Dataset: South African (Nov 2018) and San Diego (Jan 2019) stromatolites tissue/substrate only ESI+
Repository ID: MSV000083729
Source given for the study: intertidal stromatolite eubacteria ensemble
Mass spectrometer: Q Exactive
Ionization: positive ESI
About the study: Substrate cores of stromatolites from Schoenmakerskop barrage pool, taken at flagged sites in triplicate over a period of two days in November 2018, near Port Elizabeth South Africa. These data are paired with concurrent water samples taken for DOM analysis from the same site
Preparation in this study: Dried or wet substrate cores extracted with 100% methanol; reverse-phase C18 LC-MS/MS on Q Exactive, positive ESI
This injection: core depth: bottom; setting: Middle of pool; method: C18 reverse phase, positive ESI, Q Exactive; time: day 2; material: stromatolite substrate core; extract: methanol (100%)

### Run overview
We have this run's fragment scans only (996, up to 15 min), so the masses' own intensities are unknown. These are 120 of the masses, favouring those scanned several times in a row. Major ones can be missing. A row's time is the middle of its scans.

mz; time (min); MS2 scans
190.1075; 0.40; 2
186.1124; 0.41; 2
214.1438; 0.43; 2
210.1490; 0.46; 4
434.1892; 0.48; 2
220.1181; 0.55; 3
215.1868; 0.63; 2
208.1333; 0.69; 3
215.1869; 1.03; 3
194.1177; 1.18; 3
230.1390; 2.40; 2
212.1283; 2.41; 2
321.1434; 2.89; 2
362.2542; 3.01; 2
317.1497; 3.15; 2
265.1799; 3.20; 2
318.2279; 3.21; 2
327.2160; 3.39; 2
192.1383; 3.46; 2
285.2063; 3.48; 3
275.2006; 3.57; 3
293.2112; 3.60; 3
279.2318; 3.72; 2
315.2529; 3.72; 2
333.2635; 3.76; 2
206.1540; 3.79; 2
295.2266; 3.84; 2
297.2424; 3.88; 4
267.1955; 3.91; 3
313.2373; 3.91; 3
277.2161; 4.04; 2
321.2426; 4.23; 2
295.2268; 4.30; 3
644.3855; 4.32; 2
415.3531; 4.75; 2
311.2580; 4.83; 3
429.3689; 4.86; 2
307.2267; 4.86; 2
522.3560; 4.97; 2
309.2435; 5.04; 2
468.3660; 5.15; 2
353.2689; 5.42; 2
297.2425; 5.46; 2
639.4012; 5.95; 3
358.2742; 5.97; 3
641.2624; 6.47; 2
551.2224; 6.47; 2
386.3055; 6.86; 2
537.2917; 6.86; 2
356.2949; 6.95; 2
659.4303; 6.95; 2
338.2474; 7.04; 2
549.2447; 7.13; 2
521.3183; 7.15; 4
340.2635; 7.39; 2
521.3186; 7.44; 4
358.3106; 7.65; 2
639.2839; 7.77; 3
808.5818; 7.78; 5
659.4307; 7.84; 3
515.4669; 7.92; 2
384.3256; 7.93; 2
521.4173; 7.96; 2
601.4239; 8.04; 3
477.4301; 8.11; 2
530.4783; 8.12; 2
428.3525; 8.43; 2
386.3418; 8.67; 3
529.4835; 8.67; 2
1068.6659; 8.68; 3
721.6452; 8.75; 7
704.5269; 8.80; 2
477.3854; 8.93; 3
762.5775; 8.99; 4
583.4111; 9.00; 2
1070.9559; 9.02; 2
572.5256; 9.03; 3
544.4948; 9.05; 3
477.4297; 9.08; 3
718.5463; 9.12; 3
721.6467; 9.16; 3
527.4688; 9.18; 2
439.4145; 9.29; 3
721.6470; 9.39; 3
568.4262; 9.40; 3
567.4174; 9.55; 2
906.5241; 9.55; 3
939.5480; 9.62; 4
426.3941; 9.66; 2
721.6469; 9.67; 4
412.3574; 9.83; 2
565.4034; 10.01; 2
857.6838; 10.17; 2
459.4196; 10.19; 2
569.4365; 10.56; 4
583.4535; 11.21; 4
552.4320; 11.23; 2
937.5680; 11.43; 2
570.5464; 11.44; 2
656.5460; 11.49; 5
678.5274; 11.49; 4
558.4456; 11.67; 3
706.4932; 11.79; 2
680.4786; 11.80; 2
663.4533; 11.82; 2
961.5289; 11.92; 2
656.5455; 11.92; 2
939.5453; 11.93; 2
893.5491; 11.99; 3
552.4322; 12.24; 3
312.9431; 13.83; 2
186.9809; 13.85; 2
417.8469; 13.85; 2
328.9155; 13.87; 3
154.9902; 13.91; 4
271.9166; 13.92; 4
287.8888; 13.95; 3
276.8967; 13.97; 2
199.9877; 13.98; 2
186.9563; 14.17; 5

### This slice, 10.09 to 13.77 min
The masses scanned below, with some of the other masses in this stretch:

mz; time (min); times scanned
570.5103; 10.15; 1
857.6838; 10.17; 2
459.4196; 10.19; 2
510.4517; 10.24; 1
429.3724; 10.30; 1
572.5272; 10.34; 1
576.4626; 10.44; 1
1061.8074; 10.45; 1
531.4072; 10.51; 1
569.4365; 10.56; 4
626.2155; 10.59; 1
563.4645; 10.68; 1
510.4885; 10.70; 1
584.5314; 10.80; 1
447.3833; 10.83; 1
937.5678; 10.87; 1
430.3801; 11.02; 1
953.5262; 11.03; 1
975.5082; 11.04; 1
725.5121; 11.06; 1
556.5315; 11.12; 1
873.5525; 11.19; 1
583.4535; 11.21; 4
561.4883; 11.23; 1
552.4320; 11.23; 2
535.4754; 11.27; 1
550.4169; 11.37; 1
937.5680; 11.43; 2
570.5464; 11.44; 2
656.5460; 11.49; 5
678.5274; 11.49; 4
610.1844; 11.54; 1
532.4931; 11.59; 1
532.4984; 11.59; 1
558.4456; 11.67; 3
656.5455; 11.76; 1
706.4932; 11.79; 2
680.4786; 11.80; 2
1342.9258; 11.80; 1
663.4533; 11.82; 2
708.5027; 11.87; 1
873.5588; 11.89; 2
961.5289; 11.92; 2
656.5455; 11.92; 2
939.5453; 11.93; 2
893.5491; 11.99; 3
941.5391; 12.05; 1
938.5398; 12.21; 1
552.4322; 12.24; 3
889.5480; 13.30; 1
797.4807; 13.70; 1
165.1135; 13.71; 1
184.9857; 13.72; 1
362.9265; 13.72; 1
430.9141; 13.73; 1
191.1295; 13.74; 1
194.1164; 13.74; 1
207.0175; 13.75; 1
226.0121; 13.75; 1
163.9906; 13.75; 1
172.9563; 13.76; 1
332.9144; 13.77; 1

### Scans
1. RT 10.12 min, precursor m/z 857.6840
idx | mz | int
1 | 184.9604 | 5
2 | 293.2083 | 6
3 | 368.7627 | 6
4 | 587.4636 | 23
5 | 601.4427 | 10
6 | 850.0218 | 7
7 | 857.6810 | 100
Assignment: Tentative composition C51H94NaO8+.
Annotated peaks: 857.6810: precursor; 601.4427: C35H62NaO6+; 587.4636: C35H64NaO5+; 293.2083: C16H30NaO3+

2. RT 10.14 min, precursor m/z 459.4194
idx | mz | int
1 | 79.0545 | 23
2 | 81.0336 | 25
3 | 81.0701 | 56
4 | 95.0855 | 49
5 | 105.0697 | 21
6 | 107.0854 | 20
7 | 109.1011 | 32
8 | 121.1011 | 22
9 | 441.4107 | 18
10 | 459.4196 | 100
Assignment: Composition C31H55O2+; not identified further. (p = 0.98).
Annotated peaks: 459.4196: precursor; 121.1011: C9H13+; 109.1011: C8H13+; 107.0854: C8H11+; 105.0697: C8H9+; 95.0855: C7H11+; 81.0701: C6H9+; 81.0336: C5H5O+; 79.0545: C6H7+

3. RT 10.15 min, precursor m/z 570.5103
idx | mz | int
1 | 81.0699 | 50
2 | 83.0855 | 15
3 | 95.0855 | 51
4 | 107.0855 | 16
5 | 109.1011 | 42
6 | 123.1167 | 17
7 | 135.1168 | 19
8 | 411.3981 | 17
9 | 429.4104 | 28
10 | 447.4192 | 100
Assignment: Formula candidates: C34H68NO5+, score 0.27. Fragments with one fitting formula: 135.1168 C10H15+, 123.1167 C9H15+, 109.1011 C8H13+, 107.0855 C8H11+, 95.0855 C7H11+, 83.0855 C6H11+, 81.0699 C6H9+.

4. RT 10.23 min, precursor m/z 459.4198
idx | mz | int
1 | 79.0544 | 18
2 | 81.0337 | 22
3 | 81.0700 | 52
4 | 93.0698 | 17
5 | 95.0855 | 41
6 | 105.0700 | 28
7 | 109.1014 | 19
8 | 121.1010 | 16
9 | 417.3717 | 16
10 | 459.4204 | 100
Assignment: Composition C31H55O2+; not identified further. (p = 0.98).
Annotated peaks: 459.4204: precursor; 417.3717: C28H49O2+ (loss of C3H6); 121.1010: C9H13+; 109.1014: C8H13+; 105.0700: C8H9+; 95.0855: C7H11+; 93.0698: C7H9+; 81.0700: C6H9+; 81.0337: C5H5O+; 79.0544: C6H7+

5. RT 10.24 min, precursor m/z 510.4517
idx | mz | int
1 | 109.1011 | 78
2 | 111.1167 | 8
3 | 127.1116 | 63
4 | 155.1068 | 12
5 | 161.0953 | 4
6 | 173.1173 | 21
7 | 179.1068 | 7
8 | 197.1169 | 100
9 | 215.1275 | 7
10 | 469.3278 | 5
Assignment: Level 4: C31H60NO4+.
Annotated peaks: 215.1275: C11H19O4+; 197.1169: C11H17O3+; 179.1068: C11H15O2+; 173.1173: C9H17O3+; 161.0953: C11H13O+; 155.1068: C9H15O2+; 127.1116: C8H15O+; 111.1167: C8H15+; 109.1011: C8H13+

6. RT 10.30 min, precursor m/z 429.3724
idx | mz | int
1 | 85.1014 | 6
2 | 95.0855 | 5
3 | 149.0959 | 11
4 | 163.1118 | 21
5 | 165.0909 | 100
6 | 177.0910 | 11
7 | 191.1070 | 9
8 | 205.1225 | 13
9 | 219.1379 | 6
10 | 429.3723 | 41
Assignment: Composition C29H49O2+; not identified further. (p = 0.98). Likely class: Prenol lipids.
Annotated peaks: 429.3723: precursor; 219.1379: C14H19O2+; 205.1225: C13H17O2+; 191.1070: C12H15O2+; 177.0910: C11H13O2+; 165.0909: C10H13O2+; 163.1118: C11H15O+; 149.0959: C10H13O+; 95.0855: C7H11+; 85.1014: C6H13+
Ranked candidates for C29H48O2 [M+H]+: Cc1c(C)c2c(c(C)c1O)CCC(C)(C=CCC(C)CCCC(C)CCCC(C)C)O2: 26%; something else: 74%

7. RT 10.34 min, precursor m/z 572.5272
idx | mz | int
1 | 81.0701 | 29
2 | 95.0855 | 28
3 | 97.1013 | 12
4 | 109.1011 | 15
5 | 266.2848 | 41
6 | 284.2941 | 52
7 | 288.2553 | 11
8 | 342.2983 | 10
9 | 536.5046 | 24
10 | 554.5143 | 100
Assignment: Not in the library, but it fragments like Cer 34:0;O3 offset by +15.9949 = +O. So [M+H]+ of C34H69NO5. Treat the relationship as a lead only.
Annotated peaks: 554.5143: C34H68NO4+ (loss of H2O); 536.5046: C34H66NO3+ (loss of 2 H2O); 284.2941: C18H38NO+; 266.2848: C18H36N+; 109.1011: C8H13+; 97.1013: C7H13+; 95.0855: C7H11+

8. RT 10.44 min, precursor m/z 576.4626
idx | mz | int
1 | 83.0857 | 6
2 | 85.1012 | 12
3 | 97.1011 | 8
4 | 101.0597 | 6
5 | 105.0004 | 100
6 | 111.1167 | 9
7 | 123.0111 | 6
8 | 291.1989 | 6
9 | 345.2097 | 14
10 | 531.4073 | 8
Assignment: Likely formula C32H62O5S ([M+NH4]+, ion C32H66NO5S+). (p = 0.79). Likely class: Carboxylic acids and derivatives.
Annotated peaks: 531.4073: C30H59O5S+ (loss of C2H7N); 291.1989: C15H31O3S+; 123.0111: C3H7O3S+; 111.1167: C8H15+; 105.0004: C3H5O2S+; 101.0597: C5H9O2+; 97.1011: C7H13+; 85.1012: C6H13+; 83.0857: C6H11+
Ranked candidates for C32H62O5S [M+NH4]+: CCCCCCCCCCCCCCOC(=O)CCS(=O)CCC(=O)OCCCCCCCCCCCC (in silico): 19%; something else: 81%

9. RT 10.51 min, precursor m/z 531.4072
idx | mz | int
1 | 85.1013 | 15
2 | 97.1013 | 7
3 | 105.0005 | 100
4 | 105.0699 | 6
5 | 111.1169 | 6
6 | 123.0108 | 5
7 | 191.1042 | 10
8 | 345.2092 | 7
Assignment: Likely formula C30H58O5S ([M+H]+, ion C30H59O5S+). (p = 0.96). Likely class: Carboxylic acids and derivatives.
Annotated peaks: 345.2092: C18H33O4S+; 123.0108: C3H7O3S+; 111.1169: C8H15+; 105.0699: C8H9+; 105.0005: C3H5O2S+; 97.1013: C7H13+; 85.1013: C6H13+
Ranked candidates for C30H58O5S [M+H]+: Didodecyl 3,3'-sulphinylbispropionate, CCCCCCCCCCCCOC(=O)CC[S+]([O-])CCC(=O)OCCCCCCCCCCCC: 44%; CCCCCCCCCCCCOC(=O)CCSCCC(=O)OCCCCCCC(O)CCCCC: 4%; CCCCCCCCCCCCOC(=O)CCSCC(O)C(=O)OCCCCCCCCCCCC: 3%; CCCCCCCCCCCCOC(=O)CCSCCC(=O)OCCCCCCCCCCCCO (in silico): 3%; something else: 46%

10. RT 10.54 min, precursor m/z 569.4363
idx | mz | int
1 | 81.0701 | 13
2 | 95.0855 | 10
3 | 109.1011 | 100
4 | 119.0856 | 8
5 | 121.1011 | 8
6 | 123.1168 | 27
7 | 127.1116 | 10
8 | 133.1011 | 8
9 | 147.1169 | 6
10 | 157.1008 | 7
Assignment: Composition C40H57O2+; not identified further. (p = 1.00). Likely class: Prenol lipids.
Annotated peaks: 157.1008: C12H13+; 147.1169: C11H15+; 133.1011: C10H13+; 127.1116: C8H15O+; 123.1168: C9H15+; 121.1011: C9H13+; 119.0856: C9H11+; 109.1011: C8H13+; 95.0855: C7H11+; 81.0701: C6H9+

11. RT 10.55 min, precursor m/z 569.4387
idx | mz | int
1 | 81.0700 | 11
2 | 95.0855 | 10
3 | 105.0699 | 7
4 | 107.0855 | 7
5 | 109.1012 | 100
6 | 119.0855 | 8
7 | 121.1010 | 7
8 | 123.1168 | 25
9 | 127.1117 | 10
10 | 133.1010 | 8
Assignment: Fragments with one fitting formula: 133.1010 C10H13+, 127.1117 C8H15O+, 123.1168 C9H15+, 121.1010 C9H13+, 119.0855 C9H11+, 109.1012 C8H13+, 107.0855 C8H11+, 105.0699 C8H9+, 95.0855 C7H11+, 81.0700 C6H9+.

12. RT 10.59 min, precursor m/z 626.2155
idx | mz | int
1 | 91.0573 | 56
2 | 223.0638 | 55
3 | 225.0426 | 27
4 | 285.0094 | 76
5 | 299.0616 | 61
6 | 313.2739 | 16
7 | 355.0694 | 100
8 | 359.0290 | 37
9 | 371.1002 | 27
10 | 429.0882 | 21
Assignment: Likely siloxane background ion. (p = 0.95)

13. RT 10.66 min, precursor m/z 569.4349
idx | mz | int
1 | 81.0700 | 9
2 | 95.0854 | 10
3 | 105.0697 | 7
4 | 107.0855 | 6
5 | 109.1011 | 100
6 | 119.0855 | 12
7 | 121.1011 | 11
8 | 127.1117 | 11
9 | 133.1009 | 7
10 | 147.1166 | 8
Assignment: Composition C40H57O2+; not identified further. (p = 1.00). Likely class: Prenol lipids.
Annotated peaks: 147.1166: C11H15+; 133.1009: C10H13+; 127.1117: C8H15O+; 121.1011: C9H13+; 119.0855: C9H11+; 109.1011: C8H13+; 107.0855: C8H11+; 105.0697: C8H9+; 95.0854: C7H11+; 81.0700: C6H9+

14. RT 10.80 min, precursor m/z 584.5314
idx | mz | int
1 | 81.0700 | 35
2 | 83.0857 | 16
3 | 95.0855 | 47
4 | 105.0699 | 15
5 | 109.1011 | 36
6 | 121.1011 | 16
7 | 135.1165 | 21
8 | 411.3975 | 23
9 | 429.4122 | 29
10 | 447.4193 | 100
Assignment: Fragments with one fitting formula: 135.1165 C10H15+, 121.1011 C9H13+, 109.1011 C8H13+, 105.0699 C8H9+, 95.0855 C7H11+, 83.0857 C6H11+, 81.0700 C6H9+.

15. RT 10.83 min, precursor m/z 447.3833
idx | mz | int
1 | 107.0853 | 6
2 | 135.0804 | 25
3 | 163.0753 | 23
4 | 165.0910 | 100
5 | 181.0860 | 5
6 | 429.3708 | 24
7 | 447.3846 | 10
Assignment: Composition C29H51O3+; not identified further. (p = 1.00). Likely class: Prenol lipids.
Annotated peaks: 447.3846: precursor; 181.0860: C10H13O3+; 165.0910: C10H13O2+; 163.0753: C10H11O2+; 135.0804: C9H11O+; 107.0853: C8H11+

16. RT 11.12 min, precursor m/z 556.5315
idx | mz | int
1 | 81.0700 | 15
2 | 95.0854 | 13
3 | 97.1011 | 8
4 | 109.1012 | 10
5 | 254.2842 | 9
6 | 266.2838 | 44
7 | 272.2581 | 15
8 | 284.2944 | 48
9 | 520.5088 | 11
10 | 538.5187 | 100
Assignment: Probably Cer 34:0;O3, C34H69NO4, as [M+H]+. (p = 0.89).
Annotated peaks: 538.5187: C34H68NO3+ (loss of H2O); 520.5088: C34H66NO2+ (loss of 2 H2O); 284.2944: C18H38NO+; 272.2581: C16H34NO2+; 266.2838: C18H36N+; 254.2842: C17H36N+; 109.1012: C8H13+; 97.1011: C7H13+; 95.0854: C7H11+; 81.0700: C6H9+

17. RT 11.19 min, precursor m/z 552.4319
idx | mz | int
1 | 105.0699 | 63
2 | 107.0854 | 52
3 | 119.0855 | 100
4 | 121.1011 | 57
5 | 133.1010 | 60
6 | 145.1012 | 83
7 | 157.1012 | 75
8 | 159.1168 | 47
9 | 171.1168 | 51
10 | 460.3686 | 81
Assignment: Fragments with one fitting formula: 171.1168 C13H15+, 159.1168 C12H15+, 157.1012 C12H13+, 145.1012 C11H13+, 133.1010 C10H13+, 121.1011 C9H13+, 119.0855 C9H11+, 107.0854 C8H11+, 105.0699 C8H9+.

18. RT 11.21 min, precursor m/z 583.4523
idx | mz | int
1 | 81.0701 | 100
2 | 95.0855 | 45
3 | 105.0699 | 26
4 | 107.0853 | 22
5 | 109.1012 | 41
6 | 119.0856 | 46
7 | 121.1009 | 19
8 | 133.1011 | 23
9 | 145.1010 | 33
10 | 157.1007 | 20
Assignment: C41H59O2+ fits the precursor's mass; [M+H]+ of C41H58O2. Structure not assigned.
Annotated peaks: 157.1007: C12H13+; 145.1010: C11H13+; 133.1011: C10H13+; 121.1009: C9H13+; 119.0856: C9H11+; 109.1012: C8H13+; 107.0853: C8H11+; 105.0699: C8H9+; 95.0855: C7H11+; 81.0701: C6H9+

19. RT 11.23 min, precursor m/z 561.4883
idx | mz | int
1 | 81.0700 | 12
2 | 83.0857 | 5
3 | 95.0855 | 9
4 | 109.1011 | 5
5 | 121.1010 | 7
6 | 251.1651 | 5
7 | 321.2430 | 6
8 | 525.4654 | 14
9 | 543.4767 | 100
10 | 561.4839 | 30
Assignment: Composition C36H65O4+; not identified further. (p = 1.00). Likely class: Fatty Acyls.
Annotated peaks: 561.4839: precursor; 543.4767: C36H63O3+ (loss of H2O); 525.4654: C36H61O2+ (loss of 2 H2O); 321.2430: C20H33O3+; 251.1651: C15H23O3+; 121.1010: C9H13+; 109.1011: C8H13+; 95.0855: C7H11+; 83.0857: C6H11+; 81.0700: C6H9+

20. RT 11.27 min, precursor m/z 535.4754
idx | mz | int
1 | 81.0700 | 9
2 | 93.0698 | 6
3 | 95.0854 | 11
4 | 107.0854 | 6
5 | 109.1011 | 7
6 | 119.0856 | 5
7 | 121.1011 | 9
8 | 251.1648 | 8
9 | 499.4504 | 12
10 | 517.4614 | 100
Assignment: Fragments with one fitting formula: 121.1011 C9H13+, 119.0856 C9H11+, 109.1011 C8H13+, 107.0854 C8H11+, 95.0854 C7H11+, 93.0698 C7H9+, 81.0700 C6H9+.

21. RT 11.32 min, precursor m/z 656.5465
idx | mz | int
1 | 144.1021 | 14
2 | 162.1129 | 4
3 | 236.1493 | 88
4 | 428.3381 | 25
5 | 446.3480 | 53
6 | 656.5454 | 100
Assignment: Lipid: DGTS 28:0 (C38H73NO7, [M+H]+).
Annotated peaks: 656.5454: precursor; 446.3480: C24H48NO6+; 428.3381: C24H46NO5+; 236.1493: C10H22NO5+; 162.1129: C7H16NO3+; 144.1021: C7H14NO2+

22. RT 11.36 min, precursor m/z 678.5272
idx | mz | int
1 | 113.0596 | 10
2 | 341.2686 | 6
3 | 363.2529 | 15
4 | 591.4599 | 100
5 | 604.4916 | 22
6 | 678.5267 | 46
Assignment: Appears at about the same time as scan 21, and together they fit one molecule, C38H73NO7, as [M+H]+ there and [M+Na]+ here. That would make the ion C38H73NNaO7+.
Annotated peaks: 678.5267: precursor; 363.2529: C22H35O4+; 341.2686: C20H37O4+; 113.0596: C6H9O2+

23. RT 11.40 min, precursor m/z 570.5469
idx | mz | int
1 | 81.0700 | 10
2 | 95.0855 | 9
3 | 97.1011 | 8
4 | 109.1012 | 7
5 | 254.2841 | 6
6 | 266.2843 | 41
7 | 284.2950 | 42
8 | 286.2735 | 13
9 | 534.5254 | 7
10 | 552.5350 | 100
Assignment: Likely formula C35H71NO4 ([M+H]+, ion C35H72NO4+). (p = 0.98).
Annotated peaks: 552.5350: C35H70NO3+ (loss of H2O); 534.5254: C35H68NO2+ (loss of 2 H2O); 286.2735: C17H36NO2+; 284.2950: C18H38NO+; 266.2843: C18H36N+; 254.2841: C17H36N+; 109.1012: C8H13+; 97.1011: C7H13+; 95.0855: C7H11+; 81.0700: C6H9+

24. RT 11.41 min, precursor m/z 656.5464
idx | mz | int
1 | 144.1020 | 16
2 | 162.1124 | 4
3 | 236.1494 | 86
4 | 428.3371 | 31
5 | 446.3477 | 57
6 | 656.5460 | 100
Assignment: Lipid: DGTS 28:0 (C38H73NO7, [M+H]+).
Annotated peaks: 656.5460: precursor; 446.3477: C24H48NO6+; 428.3371: C24H46NO5+; 236.1494: C10H22NO5+; 162.1124: C7H16NO3+; 144.1020: C7H14NO2+

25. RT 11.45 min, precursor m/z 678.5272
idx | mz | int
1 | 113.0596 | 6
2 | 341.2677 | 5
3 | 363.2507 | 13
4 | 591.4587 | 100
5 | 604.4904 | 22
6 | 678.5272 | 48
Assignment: Appears at about the same time as scan 21, and the two masses fit one molecule, C38H73NO7, as [M+H]+ there and [M+Na]+ here. The ion is then C38H73NNaO7+.
Annotated peaks: 678.5272: precursor; 604.4904: C35H67NNaO5+ (loss of C3H6O2); 591.4587: C34H64NaO6+ (loss of C4H9NO); 363.2507: C20H36NaO4+; 341.2677: C20H37O4+; 113.0596: C6H9O2+

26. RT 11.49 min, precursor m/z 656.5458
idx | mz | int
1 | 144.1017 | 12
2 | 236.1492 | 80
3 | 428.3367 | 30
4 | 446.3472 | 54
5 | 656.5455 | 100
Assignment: [M+H]+ of DGTS 28:0, C38H73NO7 (rule-based lipid annotation). Only the total of carbons and double bonds is known.
Annotated peaks: 656.5455: precursor; 446.3472: C24H48NO6+; 428.3367: C24H46NO5+; 236.1492: C10H22NO5+; 144.1017: C7H14NO2+

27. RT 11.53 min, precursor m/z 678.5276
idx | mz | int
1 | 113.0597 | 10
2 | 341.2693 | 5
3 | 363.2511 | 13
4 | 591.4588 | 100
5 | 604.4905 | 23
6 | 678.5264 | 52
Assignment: This mass peaks at the same time as that of scan 21, and the two masses fit one molecule, C38H73NO7, as [M+H]+ there and [M+Na]+ here. That would make the ion C38H73NNaO7+.
Annotated peaks: 678.5264: precursor; 604.4905: C35H67NNaO5+ (loss of C3H6O2); 591.4588: C34H64NaO6+ (loss of C4H9NO); 363.2511: C20H36NaO4+; 341.2693: C20H37O4+; 113.0597: C6H9O2+

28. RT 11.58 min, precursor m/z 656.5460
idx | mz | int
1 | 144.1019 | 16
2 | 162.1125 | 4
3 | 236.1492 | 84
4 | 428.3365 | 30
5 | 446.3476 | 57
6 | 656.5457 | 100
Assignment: Fragments are those of a DGTS or DGTA betaine lipid. Mass fits DGTS 28:0, C38H73NO7, as [M+H]+. Only the total of carbons and double bonds is known.
Annotated peaks: 656.5457: precursor; 446.3476: C24H48NO6+; 428.3365: C24H46NO5+; 236.1492: C10H22NO5+; 162.1125: C7H16NO3+; 144.1019: C7H14NO2+

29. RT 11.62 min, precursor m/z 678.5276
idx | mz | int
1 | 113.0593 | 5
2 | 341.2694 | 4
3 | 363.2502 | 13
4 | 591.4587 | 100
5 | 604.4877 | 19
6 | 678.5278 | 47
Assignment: This mass peaks at the same time as that of scan 21, and the two masses fit one molecule, C38H73NO7, as [M+H]+ there and [M+Na]+ here. So this ion is probably C38H73NNaO7+.
Annotated peaks: 678.5278: precursor; 591.4587: C34H64NaO6+ (loss of C4H9NO); 363.2502: C20H36NaO4+; 341.2694: C20H37O4+; 113.0593: C6H9O2+

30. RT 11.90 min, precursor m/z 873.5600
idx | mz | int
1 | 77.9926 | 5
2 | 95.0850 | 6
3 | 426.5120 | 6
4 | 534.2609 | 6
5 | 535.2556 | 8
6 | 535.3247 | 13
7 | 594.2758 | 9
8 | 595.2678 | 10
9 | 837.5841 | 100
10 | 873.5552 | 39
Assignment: Mass differences fit HCl to 837.5841. Fragments with one fitting formula: 95.0850 C7H11+.

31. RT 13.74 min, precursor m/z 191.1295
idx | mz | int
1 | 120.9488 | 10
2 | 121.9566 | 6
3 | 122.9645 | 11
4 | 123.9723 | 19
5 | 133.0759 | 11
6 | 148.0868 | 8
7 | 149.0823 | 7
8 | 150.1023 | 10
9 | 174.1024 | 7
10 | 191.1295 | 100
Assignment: Composition C10H15N4+; not identified further.

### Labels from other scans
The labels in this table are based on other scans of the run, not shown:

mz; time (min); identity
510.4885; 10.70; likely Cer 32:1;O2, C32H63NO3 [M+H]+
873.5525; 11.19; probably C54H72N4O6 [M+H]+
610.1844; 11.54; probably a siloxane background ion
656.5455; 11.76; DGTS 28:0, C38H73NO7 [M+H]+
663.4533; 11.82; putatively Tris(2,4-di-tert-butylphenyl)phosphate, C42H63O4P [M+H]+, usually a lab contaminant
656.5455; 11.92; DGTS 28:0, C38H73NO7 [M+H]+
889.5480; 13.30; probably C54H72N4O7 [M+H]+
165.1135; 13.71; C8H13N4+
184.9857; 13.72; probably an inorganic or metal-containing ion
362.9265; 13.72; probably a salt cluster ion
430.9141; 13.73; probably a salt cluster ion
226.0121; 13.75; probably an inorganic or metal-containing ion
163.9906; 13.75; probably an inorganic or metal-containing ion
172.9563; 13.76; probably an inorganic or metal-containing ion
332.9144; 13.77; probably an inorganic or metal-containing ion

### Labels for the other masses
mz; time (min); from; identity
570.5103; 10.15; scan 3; unknown
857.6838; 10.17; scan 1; tentatively C51H94NaO8+
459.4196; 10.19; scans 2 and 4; C31H55O2+
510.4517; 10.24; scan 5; C31H60NO4+
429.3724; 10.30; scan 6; C29H49O2+
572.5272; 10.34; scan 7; probably C34H69NO5 [M+H]+
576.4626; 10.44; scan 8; probably C32H62O5S [M+NH4]+
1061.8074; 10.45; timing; probably [2M+H]+ of the molecule that gives 531.4072 (C30H58O5S)
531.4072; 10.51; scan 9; probably C30H58O5S [M+H]+
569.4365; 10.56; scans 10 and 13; C40H57O2+
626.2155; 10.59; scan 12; probably a siloxane background ion
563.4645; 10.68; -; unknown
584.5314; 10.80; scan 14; unknown
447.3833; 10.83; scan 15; C29H51O3+
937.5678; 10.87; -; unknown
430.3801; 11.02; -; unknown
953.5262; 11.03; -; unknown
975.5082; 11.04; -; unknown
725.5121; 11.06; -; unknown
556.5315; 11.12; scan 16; likely Cer 34:0;O3, C34H69NO4 [M+H]+
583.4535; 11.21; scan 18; probably C41H58O2 [M+H]+
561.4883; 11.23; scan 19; C36H65O4+
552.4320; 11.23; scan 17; unknown
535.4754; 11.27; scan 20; unknown
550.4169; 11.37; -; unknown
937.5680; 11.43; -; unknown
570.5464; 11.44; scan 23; probably C35H71NO4 [M+H]+
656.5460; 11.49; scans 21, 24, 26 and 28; DGTS 28:0, C38H73NO7 [M+H]+
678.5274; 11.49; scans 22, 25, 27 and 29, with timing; probably [M+Na]+ of the molecule that gives 656.5460 (DGTS 28:0)
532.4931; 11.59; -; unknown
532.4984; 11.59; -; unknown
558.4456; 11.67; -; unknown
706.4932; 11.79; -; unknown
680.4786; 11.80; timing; probably [M+NH4]+ of the molecule that gives 663.4533 (putatively Tris(2,4-di-tert-butylphenyl)phosphate), usually a lab contaminant
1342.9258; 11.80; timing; probably [2M+NH4]+ of the molecule that gives 663.4533 (putatively Tris(2,4-di-tert-butylphenyl)phosphate), usually a lab contaminant
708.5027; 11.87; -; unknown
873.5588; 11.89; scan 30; unknown
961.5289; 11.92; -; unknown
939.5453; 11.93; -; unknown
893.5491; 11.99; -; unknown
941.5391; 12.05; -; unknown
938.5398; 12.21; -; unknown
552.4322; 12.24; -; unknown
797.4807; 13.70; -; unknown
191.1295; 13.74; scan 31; probably C10H15N4+
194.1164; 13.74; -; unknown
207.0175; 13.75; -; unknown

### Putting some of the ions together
- At 10.51 min, 2 masses probably come from one molecule, C30H58O5S: 531.4072 [M+H]+ and 1061.8074 [2M+H]+.
- At 11.49 min, 2 masses probably come from one molecule, DGTS 28:0 (C38H73NO7): 656.5460 [M+H]+ and 678.5274 [M+Na]+.
- At 11.82 min, 3 masses probably come from one molecule, putatively Tris(2,4-di-tert-butylphenyl)phosphate (C42H63O4P), usually a lab contaminant: 663.4533 [M+H]+, 680.4786 [M+NH4]+ and 1342.9258 [2M+NH4]+.